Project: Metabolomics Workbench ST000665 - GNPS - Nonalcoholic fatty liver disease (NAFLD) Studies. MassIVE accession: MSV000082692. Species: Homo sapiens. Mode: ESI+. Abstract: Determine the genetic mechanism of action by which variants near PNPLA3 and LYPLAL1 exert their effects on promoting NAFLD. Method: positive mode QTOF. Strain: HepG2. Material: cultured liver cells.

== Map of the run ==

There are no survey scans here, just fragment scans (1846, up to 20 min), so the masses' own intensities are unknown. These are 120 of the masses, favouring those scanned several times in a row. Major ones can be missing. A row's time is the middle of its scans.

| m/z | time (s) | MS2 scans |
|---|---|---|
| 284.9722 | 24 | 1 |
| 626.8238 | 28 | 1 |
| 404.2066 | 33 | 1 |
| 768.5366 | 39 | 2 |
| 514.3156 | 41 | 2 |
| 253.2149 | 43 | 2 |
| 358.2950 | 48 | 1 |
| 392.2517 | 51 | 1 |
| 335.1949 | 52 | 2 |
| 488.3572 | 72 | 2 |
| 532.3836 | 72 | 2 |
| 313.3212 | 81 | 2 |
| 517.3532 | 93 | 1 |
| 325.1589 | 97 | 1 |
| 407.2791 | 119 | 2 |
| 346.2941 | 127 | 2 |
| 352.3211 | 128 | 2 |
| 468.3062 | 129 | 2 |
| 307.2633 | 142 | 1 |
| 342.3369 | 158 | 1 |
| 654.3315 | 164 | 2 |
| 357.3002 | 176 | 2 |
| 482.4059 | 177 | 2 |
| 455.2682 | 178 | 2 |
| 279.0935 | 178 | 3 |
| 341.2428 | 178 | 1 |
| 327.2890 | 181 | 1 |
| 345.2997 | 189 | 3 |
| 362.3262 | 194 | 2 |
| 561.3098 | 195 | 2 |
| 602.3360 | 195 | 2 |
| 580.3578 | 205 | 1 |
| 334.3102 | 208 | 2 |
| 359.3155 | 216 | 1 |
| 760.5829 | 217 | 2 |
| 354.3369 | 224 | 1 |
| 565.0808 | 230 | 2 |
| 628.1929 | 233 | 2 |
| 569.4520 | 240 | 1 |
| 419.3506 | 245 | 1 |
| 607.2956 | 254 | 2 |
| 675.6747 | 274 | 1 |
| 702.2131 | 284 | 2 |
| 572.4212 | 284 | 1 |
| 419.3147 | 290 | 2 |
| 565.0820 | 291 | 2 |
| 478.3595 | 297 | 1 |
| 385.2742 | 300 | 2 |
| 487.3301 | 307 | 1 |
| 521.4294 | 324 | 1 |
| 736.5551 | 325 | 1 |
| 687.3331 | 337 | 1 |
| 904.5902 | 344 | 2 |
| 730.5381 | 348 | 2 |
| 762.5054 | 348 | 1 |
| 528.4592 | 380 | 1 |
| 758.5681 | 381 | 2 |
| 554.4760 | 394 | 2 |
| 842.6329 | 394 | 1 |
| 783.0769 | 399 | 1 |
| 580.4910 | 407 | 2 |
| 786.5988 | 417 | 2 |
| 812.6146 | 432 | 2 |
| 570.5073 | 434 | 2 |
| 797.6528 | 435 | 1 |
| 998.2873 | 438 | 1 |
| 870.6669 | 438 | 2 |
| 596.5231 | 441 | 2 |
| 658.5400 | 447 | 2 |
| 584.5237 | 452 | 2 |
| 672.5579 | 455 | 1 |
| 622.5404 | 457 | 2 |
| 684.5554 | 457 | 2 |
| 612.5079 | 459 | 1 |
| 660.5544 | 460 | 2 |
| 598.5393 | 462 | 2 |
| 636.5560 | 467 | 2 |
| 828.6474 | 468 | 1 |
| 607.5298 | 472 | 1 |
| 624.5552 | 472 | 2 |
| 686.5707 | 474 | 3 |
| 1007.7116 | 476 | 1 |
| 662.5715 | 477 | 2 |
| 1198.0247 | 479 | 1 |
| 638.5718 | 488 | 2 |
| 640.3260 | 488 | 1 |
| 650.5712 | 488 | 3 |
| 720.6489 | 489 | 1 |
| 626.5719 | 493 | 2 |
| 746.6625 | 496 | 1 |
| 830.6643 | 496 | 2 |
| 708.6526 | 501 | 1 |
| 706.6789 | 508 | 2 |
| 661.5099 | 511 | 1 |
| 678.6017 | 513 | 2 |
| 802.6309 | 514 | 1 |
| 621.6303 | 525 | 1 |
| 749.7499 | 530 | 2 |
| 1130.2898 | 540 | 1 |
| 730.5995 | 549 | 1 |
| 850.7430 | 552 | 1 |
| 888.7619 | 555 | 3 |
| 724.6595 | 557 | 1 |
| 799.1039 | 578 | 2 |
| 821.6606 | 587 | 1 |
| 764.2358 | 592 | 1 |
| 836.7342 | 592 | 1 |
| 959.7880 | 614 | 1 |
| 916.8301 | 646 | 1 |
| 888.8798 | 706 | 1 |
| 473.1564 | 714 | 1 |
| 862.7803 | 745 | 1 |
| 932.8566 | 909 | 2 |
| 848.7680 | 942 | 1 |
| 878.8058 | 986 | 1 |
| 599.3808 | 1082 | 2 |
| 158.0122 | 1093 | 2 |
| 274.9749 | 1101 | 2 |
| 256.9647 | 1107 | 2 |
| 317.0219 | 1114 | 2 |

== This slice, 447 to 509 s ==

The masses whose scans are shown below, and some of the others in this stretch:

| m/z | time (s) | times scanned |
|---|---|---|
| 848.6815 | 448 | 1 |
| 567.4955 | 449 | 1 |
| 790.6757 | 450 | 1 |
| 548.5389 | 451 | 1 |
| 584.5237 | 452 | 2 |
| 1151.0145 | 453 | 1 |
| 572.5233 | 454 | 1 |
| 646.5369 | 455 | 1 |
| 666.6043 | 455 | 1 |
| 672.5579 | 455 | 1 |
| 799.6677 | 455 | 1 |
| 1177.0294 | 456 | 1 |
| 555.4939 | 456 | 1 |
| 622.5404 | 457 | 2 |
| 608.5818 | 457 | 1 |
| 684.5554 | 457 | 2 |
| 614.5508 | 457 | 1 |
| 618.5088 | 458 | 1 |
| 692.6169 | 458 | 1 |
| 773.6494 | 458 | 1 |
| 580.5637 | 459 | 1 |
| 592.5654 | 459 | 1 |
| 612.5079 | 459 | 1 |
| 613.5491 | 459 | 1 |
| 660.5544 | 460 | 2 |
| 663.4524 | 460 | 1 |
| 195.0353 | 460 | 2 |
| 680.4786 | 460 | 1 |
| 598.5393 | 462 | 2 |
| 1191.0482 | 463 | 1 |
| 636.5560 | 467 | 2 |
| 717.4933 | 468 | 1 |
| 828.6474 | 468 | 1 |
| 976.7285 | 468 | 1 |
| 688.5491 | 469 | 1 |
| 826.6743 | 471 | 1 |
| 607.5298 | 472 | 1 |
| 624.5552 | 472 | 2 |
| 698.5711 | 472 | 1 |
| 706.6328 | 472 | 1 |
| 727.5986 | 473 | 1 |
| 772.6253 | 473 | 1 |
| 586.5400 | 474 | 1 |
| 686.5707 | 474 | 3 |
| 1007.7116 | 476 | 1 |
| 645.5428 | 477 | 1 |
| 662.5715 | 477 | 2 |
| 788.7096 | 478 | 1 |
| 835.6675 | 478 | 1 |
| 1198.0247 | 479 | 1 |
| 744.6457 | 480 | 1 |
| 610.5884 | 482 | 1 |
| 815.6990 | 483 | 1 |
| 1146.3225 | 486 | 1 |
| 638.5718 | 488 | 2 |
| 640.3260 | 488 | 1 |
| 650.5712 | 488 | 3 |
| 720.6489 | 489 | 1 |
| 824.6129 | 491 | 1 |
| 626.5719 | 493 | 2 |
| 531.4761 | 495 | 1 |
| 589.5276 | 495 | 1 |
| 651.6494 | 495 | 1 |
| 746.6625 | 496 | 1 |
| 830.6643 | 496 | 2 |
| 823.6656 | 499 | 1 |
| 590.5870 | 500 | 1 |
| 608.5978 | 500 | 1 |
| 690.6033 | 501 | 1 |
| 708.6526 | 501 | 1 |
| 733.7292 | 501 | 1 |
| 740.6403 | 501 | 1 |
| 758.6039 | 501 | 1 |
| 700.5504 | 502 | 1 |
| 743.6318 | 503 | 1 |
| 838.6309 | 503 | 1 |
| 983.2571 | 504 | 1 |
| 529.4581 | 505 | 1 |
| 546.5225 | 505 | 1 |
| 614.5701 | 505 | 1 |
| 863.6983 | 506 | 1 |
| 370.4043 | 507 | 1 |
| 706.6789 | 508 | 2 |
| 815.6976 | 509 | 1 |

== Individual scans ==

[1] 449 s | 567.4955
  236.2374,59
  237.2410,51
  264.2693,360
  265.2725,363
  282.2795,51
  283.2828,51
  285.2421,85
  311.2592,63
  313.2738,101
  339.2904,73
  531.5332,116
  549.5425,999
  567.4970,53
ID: The ion is C35H67O5+. Much of the strong signal is not assigned to this ion.

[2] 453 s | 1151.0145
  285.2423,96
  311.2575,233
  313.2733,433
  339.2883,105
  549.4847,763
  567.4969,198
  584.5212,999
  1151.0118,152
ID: The ion is C70H136NO10+. This ion alone may not settle the call. Much of the strong signal is not assigned to this ion.

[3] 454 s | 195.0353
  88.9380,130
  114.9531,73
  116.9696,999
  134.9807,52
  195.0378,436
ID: Likely inorganic or metal-containing ion. Estimated probability 0.80.

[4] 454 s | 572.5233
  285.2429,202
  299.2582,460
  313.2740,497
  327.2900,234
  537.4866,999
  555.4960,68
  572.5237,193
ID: Level 3: DG 31:0 | C34H66O5 | [M+NH4]+.
Peak formulas, by exact mass:
m/z 572.5237 C34H70NO5+ (precursor)
m/z 555.4960 C34H67O5+ (loss of NH3)
m/z 537.4866 C34H65O4+ (loss of H2O + NH3)
m/z 327.2900 C20H39O3+
m/z 313.2740 C19H37O3+
m/z 299.2582 C18H35O3+
m/z 285.2429 C17H33O3+

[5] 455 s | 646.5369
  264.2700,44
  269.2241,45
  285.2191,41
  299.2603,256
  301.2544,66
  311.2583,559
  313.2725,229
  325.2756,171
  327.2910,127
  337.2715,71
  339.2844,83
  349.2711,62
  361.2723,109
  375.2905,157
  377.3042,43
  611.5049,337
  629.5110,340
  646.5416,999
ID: C40H72NO5+; most likely C40H68O5 as [M+NH4]+. No structure assigned. Estimated probability 0.79. Class: Glycerolipids.
Peak formulas, by exact mass:
m/z 646.5416 C40H72NO5+ (precursor)
m/z 629.5110 C40H69O5+ (loss of NH3)
m/z 611.5049 C40H67O4+ (loss of H2O + NH3)
m/z 377.3042 C24H41O3+
m/z 375.2905 C24H39O3+
m/z 361.2723 C23H37O3+
m/z 327.2910 C20H39O3+
m/z 325.2756 C20H37O3+
m/z 313.2725 C19H37O3+
m/z 311.2583 C19H35O3+
m/z 301.2544 C21H33O+
m/z 299.2603 C18H35O3+
m/z 264.2700 C18H34N+

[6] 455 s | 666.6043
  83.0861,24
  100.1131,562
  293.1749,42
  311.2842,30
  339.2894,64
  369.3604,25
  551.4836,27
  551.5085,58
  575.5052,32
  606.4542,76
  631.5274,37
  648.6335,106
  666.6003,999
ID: Best ion formula, uncertain: C41H80NO5+. Estimated probability 0.65.
Possible structures for C41H79NO5 [M+H]+ (probability):
CCCCCCCCC=CCCCCCCCC(=O)OC(COCCN(CC)CC)COC(=O)CCCCCCCCCCCCC 38%
CCCCCCC=CCCCCCCCC(=O)OCC(COCCN(CC)CC)OC(=O)CCCCCCCCCCCCCCC (in silico) 3%
none of these 59%
Peak formulas, by exact mass:
m/z 666.6003 C41H80NO5+ (precursor)
m/z 551.5085 C38H65NO+•
m/z 339.2894 C21H39O3+
m/z 293.1749 C17H25O4+
m/z 100.1131 C6H14N+
m/z 83.0861 C6H11+

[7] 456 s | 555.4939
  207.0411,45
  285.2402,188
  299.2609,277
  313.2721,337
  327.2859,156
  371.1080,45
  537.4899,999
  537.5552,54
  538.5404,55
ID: Comes out with scan 4, and the two masses fit one molecule, C34H66O5, as [M+NH4]+ there and [M+H]+ here. That would make the ion C34H67O5+.
Peak formulas, by exact mass:
m/z 537.4899 C34H65O4+ (loss of H2O)

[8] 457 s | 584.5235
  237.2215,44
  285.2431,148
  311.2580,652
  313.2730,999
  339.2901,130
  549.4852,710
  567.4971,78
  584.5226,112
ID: Lipid: DG 16:0_16:1 (C35H66O5, [M+NH4]+). Double-bond positions are not determined.
Peak formulas, by exact mass:
m/z 584.5226 C35H70NO5+ (precursor)
m/z 567.4971 C35H67O5+ (loss of NH3)
m/z 549.4852 C35H65O4+ (loss of H2O + NH3)
m/z 339.2901 C21H39O3+
m/z 313.2730 C19H37O3+
m/z 311.2580 C19H35O3+
m/z 285.2431 C17H33O3+
m/z 237.2215 C16H29O+

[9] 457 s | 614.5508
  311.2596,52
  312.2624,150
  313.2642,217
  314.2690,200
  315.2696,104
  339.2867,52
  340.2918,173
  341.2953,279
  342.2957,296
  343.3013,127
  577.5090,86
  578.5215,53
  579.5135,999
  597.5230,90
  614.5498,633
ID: Tentatively the lipid Cer 38:2;O2 (C38H73NO3, [M+Na]+). This ion alone may not settle the call. Estimated probability 0.50.
Peak formulas, by exact mass:
m/z 614.5498 C38H73NNaO3+ (precursor)
m/z 597.5230 C38H70NaO3+ (loss of NH3)
m/z 339.2867 C19H40NaO3+
m/z 315.2696 C22H35O+
m/z 314.2690 C18H36NO3+
m/z 311.2596 C19H35O3+

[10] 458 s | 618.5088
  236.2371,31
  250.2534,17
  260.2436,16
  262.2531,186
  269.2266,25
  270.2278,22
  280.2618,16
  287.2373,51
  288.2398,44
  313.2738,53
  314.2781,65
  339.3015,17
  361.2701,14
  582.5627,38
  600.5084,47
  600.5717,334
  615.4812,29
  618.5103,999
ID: Best ion formula, uncertain: C38H68NO5+.

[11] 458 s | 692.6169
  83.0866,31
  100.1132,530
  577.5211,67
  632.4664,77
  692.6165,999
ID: C43H82NO5+; most likely C43H81NO5 as [M+H]+. No structure assigned. Estimated probability 0.82. Class: Glycerolipids.
Peak formulas, by exact mass:
m/z 692.6165 C43H82NO5+ (precursor)
m/z 577.5211 C37H69O4+
m/z 100.1132 C6H14N+
m/z 83.0866 C6H11+

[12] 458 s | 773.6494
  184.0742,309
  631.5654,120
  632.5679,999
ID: Probably SM 39:1;O2, C44H89N2O6P, as [M+H]+. This scan alone may not settle the call. Estimated probability 0.85.
Peak formulas, by exact mass:
m/z 184.0742 C5H15NO4P+

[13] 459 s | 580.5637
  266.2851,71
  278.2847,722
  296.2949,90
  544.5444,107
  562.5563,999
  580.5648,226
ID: Tentatively the lipid Cer 37:1;O2 (C37H73NO3, [M+H]+). Estimated probability 0.57.
Peak formulas, by exact mass:
m/z 580.5648 C37H74NO3+ (precursor)
m/z 562.5563 C37H72NO2+ (loss of H2O)
m/z 544.5444 C37H70NO+ (loss of 2 H2O)
m/z 296.2949 C19H38NO+
m/z 278.2847 C19H36N+
m/z 266.2851 C18H36N+

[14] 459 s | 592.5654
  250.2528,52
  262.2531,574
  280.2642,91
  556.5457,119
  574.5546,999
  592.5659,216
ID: Appears at about the same time as scan 9, and the two masses fit one molecule, C38H73NO3, as [M+Na]+ there and [M+H]+ here. Tentatively the lipid Cer 38:2;O2 (C38H73NO3, [M+H]+). Estimated probability 0.59.
Peak formulas, by exact mass:
m/z 592.5659 C38H74NO3+ (precursor)
m/z 574.5546 C38H72NO2+ (loss of H2O)
m/z 556.5457 C38H70NO+ (loss of 2 H2O)
m/z 280.2642 C18H34NO+
m/z 262.2531 C18H32N+
m/z 250.2528 C17H32N+

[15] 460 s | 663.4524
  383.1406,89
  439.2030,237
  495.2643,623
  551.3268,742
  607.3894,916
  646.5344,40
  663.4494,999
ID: Neutral formula C42H63O4P ([M+H]+); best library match Tris(2,4-di-tert-butylphenyl)phosphate, SMILES CC(C)(C)c1ccc(OP(=O)(Oc2ccc(C(C)(C)C)cc2C(C)(C)C)Oc2ccc(C(C)(C)C)cc2C(C)(C)C)c(C(C)(C)C)c1. Isomers are not excluded. Belongs to Organic phosphoric acids and derivatives.
Peak formulas, by exact mass:
m/z 663.4494 C42H64O4P+ (precursor)
m/z 607.3894 C38H56O4P+ (loss of C4H8)
m/z 551.3268 C34H48O4P+
m/z 495.2643 C30H40O4P+
m/z 439.2030 C26H32O4P+
m/z 383.1406 C22H24O4P+

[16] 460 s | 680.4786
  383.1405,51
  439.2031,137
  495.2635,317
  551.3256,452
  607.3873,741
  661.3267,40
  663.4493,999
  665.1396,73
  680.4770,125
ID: Elutes with scan 15, and the two masses fit one molecule, C42H63O4P, as [M+H]+ there and [M+NH4]+ here. That would make the ion C42H67NO4P+.

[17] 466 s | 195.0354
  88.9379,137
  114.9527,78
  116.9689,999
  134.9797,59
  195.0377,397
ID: Likely inorganic or metal-containing ion. Estimated probability 0.80.

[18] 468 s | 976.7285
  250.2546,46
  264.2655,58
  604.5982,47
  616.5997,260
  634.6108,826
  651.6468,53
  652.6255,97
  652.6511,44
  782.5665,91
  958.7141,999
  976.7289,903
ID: Best ion formula, uncertain: C53H102NO14+. Estimated probability 0.65.
Peak formulas, by exact mass:
m/z 976.7289 C53H102NO14+ (precursor)
m/z 958.7141 C53H100NO13+ (loss of H2O)
m/z 782.5665 C40H80NO13+
m/z 652.6255 C41H82NO4+
m/z 634.6108 C41H80NO3+
m/z 616.5997 C41H78NO2+
m/z 250.2546 C17H32N+

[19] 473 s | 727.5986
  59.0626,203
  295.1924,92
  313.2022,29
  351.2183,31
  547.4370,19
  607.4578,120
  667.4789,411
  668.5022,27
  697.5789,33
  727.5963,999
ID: Best ion formula, uncertain: C45H79N2O5+. This ion alone may not settle the call.

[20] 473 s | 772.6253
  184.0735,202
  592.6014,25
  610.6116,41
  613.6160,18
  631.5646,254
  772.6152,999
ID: Probably PC O-36:2, C44H86NO7P, as [M+H]+. This scan alone may not settle the call. Estimated probability 0.78.
Peak formulas, by exact mass:
m/z 772.6152 C44H87NO7P+ (precursor)
m/z 631.5646 C41H75O4+
m/z 613.6160 C39H81O4+
m/z 610.6116 C39H80NO3+
m/z 592.6014 C39H78NO2+
m/z 184.0735 C5H15NO4P+

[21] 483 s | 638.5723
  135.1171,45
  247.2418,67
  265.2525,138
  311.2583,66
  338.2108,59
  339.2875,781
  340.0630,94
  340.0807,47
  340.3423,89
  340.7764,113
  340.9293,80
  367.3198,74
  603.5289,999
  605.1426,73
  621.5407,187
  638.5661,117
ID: The ion is C39H76NO5+. This scan alone may not settle the call.

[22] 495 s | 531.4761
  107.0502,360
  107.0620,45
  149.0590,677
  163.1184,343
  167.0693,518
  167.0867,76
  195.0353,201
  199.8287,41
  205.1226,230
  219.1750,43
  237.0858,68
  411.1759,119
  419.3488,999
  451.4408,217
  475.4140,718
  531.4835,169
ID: Best ion formula, uncertain: C35H63O3+. This scan alone may not settle the call.

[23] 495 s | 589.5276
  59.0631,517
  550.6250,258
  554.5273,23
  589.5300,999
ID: Best ion formula, uncertain: C37H69N2O3+. This ion alone may not settle the call.

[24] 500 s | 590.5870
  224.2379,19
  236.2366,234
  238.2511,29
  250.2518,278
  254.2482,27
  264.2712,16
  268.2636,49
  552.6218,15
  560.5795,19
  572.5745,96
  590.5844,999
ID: The ion is C39H76NO2+. Estimated probability 0.99. Class: Sphingolipids.
Peak formulas, by exact mass:
m/z 590.5844 C39H76NO2+ (precursor)
m/z 572.5745 C39H74NO+ (loss of H2O)
m/z 560.5795 C38H74NO+ (loss of CH2O)
m/z 268.2636 C17H34NO+
m/z 254.2482 C16H32NO+
m/z 250.2518 C17H32N+
m/z 236.2366 C16H30N+
m/z 224.2379 C15H30N+

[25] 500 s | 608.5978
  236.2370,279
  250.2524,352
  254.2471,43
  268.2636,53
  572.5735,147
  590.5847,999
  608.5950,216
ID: Tentatively the lipid Cer 39:1;O2 (C39H77NO3, [M+H]+). Estimated probability 0.62.
Peak formulas, by exact mass:
m/z 608.5950 C39H78NO3+ (precursor)
m/z 590.5847 C39H76NO2+ (loss of H2O)
m/z 268.2636 C17H34NO+
m/z 254.2471 C16H32NO+
m/z 250.2524 C17H32N+
m/z 236.2370 C16H30N+

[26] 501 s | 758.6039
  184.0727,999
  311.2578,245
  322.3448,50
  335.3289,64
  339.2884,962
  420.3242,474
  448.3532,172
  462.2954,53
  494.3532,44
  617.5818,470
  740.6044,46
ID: The ion is C43H85NO7P+. Estimated probability 0.99. Class: Glycerophospholipids.
Peak formulas, by exact mass:
m/z 448.3532 C24H51NO4P+
m/z 420.3242 C22H47NO4P+
m/z 339.2884 C21H39O3+
m/z 311.2578 C19H35O3+
m/z 184.0727 C5H15NO4P+

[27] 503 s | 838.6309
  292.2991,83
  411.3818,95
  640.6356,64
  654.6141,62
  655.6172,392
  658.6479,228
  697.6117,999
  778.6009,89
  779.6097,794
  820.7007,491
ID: Level 3: PE 43:4 | C48H88NO8P | [M+H]+.
Peak formulas, by exact mass:
m/z 697.6117 C46H81O4+
m/z 658.6479 C44H84NO2+
m/z 655.6172 C41H84O3P+
m/z 411.3818 C26H51O3+
m/z 292.2991 C20H38N+

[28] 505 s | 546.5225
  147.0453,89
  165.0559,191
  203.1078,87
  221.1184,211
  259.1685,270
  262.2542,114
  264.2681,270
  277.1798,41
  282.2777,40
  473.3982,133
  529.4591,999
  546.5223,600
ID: Best ion formula, uncertain: C36H68NO2+.

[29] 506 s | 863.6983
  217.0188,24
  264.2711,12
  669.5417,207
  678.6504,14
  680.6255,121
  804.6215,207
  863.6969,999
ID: C49H97N2NaO6P+; most likely C49H97N2O6P as [M+Na]+. No structure assigned. Estimated probability 0.95. Class: Sphingolipids.
Peak formulas, by exact mass:
m/z 863.6969 C49H97N2NaO6P+ (precursor)
m/z 804.6215 C46H88NNaO6P+ (loss of C3H9N)
m/z 678.6504 C45H85NNaO+

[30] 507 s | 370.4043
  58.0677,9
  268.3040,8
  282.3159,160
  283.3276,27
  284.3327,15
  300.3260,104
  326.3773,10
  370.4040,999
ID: The ion is C24H52NO+. Estimated probability 0.99. Class: Organonitrogen compounds.
Peak formulas, by exact mass:
m/z 370.4040 C24H52NO+ (precursor)
m/z 326.3773 C22H48N+ (loss of C2H4O)
m/z 300.3260 C19H42NO+ (loss of C5H10)
m/z 284.3327 C19H42N+ (loss of C5H10O)
m/z 282.3159 C19H40N+ (loss of C5H12O)

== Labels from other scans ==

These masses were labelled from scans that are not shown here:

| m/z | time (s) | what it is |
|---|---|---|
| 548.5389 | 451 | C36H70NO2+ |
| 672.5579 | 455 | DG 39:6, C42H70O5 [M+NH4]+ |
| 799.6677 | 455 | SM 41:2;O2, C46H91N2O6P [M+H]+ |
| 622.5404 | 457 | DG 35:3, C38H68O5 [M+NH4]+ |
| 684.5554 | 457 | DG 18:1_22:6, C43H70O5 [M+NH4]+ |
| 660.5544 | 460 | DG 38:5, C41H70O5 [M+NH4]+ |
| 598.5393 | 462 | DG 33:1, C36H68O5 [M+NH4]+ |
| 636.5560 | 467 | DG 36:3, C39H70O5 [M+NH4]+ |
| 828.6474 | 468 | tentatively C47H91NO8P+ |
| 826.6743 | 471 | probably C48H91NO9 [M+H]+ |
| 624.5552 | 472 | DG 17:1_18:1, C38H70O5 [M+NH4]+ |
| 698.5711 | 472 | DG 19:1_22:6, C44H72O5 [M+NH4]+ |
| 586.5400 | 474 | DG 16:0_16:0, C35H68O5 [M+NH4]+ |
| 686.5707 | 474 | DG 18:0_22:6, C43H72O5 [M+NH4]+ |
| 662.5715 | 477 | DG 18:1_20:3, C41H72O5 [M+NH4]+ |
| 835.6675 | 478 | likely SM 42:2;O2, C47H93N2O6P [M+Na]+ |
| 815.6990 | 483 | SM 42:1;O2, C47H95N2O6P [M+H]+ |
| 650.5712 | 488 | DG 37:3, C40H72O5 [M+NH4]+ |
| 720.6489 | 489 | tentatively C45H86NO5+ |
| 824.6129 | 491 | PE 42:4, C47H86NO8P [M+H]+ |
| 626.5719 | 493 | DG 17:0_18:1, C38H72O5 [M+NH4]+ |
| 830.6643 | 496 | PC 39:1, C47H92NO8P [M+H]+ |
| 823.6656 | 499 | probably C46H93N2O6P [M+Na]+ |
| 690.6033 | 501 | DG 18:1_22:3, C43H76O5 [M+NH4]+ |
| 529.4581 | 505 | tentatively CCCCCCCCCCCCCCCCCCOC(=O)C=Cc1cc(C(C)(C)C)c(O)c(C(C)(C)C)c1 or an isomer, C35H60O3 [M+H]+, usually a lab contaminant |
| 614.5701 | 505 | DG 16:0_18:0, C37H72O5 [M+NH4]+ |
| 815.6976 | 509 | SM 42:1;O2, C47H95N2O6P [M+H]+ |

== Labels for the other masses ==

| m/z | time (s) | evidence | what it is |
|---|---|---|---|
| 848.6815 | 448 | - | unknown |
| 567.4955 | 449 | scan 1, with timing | probably [M+H]+ of the molecule that gives 584.5237 (DG 16:0_16:1) |
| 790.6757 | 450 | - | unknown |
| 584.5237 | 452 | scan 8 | DG 16:0_16:1, C35H66O5 [M+NH4]+ |
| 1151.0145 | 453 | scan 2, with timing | probably [2M+NH4]+ of the molecule that gives 584.5237 (DG 16:0_16:1) |
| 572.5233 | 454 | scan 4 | DG 31:0, C34H66O5 [M+NH4]+ |
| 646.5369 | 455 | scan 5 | probably C40H68O5 [M+NH4]+ |
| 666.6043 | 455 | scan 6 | tentatively C41H80NO5+ |
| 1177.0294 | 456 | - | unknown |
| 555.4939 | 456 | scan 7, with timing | probably [M+H]+ of the molecule that gives 572.5233 (DG 31:0) |
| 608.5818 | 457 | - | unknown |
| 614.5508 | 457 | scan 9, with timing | probably [M+Na]+ of the molecule that gives 592.5654 (tentatively Cer 38:2;O2) |
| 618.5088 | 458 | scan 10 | tentatively C38H68NO5+ |
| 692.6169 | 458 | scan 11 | probably C43H81NO5 [M+H]+ |
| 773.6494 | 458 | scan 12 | likely SM 39:1;O2, C44H89N2O6P [M+H]+ |
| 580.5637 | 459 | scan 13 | tentatively Cer 37:1;O2, C37H73NO3 [M+H]+ |
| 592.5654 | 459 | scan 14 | tentatively Cer 38:2;O2, C38H73NO3 [M+H]+ |
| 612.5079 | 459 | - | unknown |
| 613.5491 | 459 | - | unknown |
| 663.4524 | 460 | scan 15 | putatively Tris(2,4-di-tert-butylphenyl)phosphate, C42H63O4P [M+H]+, usually a lab contaminant |
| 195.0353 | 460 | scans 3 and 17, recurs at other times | probably an inorganic or metal-containing ion (perhaps background, or a peak's tail) |
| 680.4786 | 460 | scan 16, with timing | probably [M+NH4]+ of the molecule that gives 663.4524 (putatively Tris(2,4-di-tert-butylphenyl)phosphate), usually a lab contaminant |
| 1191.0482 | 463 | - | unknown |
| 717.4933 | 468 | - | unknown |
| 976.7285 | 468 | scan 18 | tentatively C53H102NO14+ |
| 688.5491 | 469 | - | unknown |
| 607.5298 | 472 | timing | probably [M+H]+ of the molecule that gives 624.5552 (DG 17:1_18:1) |
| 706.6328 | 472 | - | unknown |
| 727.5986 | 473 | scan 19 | tentatively C45H79N2O5+ |
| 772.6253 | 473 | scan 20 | likely PC O-36:2, C44H86NO7P [M+H]+ |
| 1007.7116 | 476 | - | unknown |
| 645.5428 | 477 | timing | probably [M+H]+ of the molecule that gives 662.5715 (DG 18:1_20:3) |
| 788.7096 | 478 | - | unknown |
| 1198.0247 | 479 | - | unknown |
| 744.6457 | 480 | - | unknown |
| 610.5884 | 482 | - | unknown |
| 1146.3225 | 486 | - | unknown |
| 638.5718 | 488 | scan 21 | probably C39H76NO5+ |
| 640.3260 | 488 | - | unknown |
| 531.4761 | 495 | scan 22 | tentatively C35H63O3+ |
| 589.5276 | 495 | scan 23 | tentatively C37H69N2O3+ |
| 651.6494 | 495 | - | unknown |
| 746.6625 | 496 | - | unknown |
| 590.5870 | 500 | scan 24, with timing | probably [M+H-H2O]+ of the molecule that gives 608.5978 (tentatively Cer 39:1;O2) |
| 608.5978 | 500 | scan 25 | tentatively Cer 39:1;O2, C39H77NO3 [M+H]+ |
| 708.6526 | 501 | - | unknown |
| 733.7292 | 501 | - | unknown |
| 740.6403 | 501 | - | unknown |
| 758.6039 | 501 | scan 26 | C43H85NO7P+ |
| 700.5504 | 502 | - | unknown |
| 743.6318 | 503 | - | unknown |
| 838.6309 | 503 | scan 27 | PE 43:4, C48H88NO8P [M+H]+ |
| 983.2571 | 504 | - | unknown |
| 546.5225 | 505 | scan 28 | tentatively C36H68NO2+ |
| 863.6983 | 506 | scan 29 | probably C49H97N2O6P [M+Na]+ |
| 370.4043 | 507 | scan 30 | C24H52NO+ |
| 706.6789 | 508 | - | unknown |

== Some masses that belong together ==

- At 452 s, 3 masses probably come from one molecule, DG 16:0_16:1 (C35H66O5): 584.5237 [M+NH4]+, 567.4955 [M+H]+ and 1151.0145 [2M+NH4]+.
- At 454 s, 2 masses probably come from one molecule, DG 31:0 (C34H66O5): 572.5233 [M+NH4]+ and 555.4939 [M+H]+.
- At 459 s, 2 masses probably come from one molecule, tentatively Cer 38:2;O2 (C38H73NO3): 592.5654 [M+H]+ and 614.5508 [M+Na]+.
- At 460 s, 2 masses probably come from one molecule, putatively Tris(2,4-di-tert-butylphenyl)phosphate (C42H63O4P), usually a lab contaminant: 663.4524 [M+H]+ and 680.4786 [M+NH4]+.
- At 472 s, 2 masses probably come from one molecule, DG 17:1_18:1 (C38H70O5): 624.5552 [M+NH4]+ and 607.5298 [M+H]+.
- At 477 s, 2 masses probably come from one molecule, DG 18:1_20:3 (C41H72O5): 662.5715 [M+NH4]+ and 645.5428 [M+H]+.
- At 500 s, 2 masses probably come from one molecule, tentatively Cer 39:1;O2 (C39H77NO3): 608.5978 [M+H]+ and 590.5870 [M+H-H2O]+.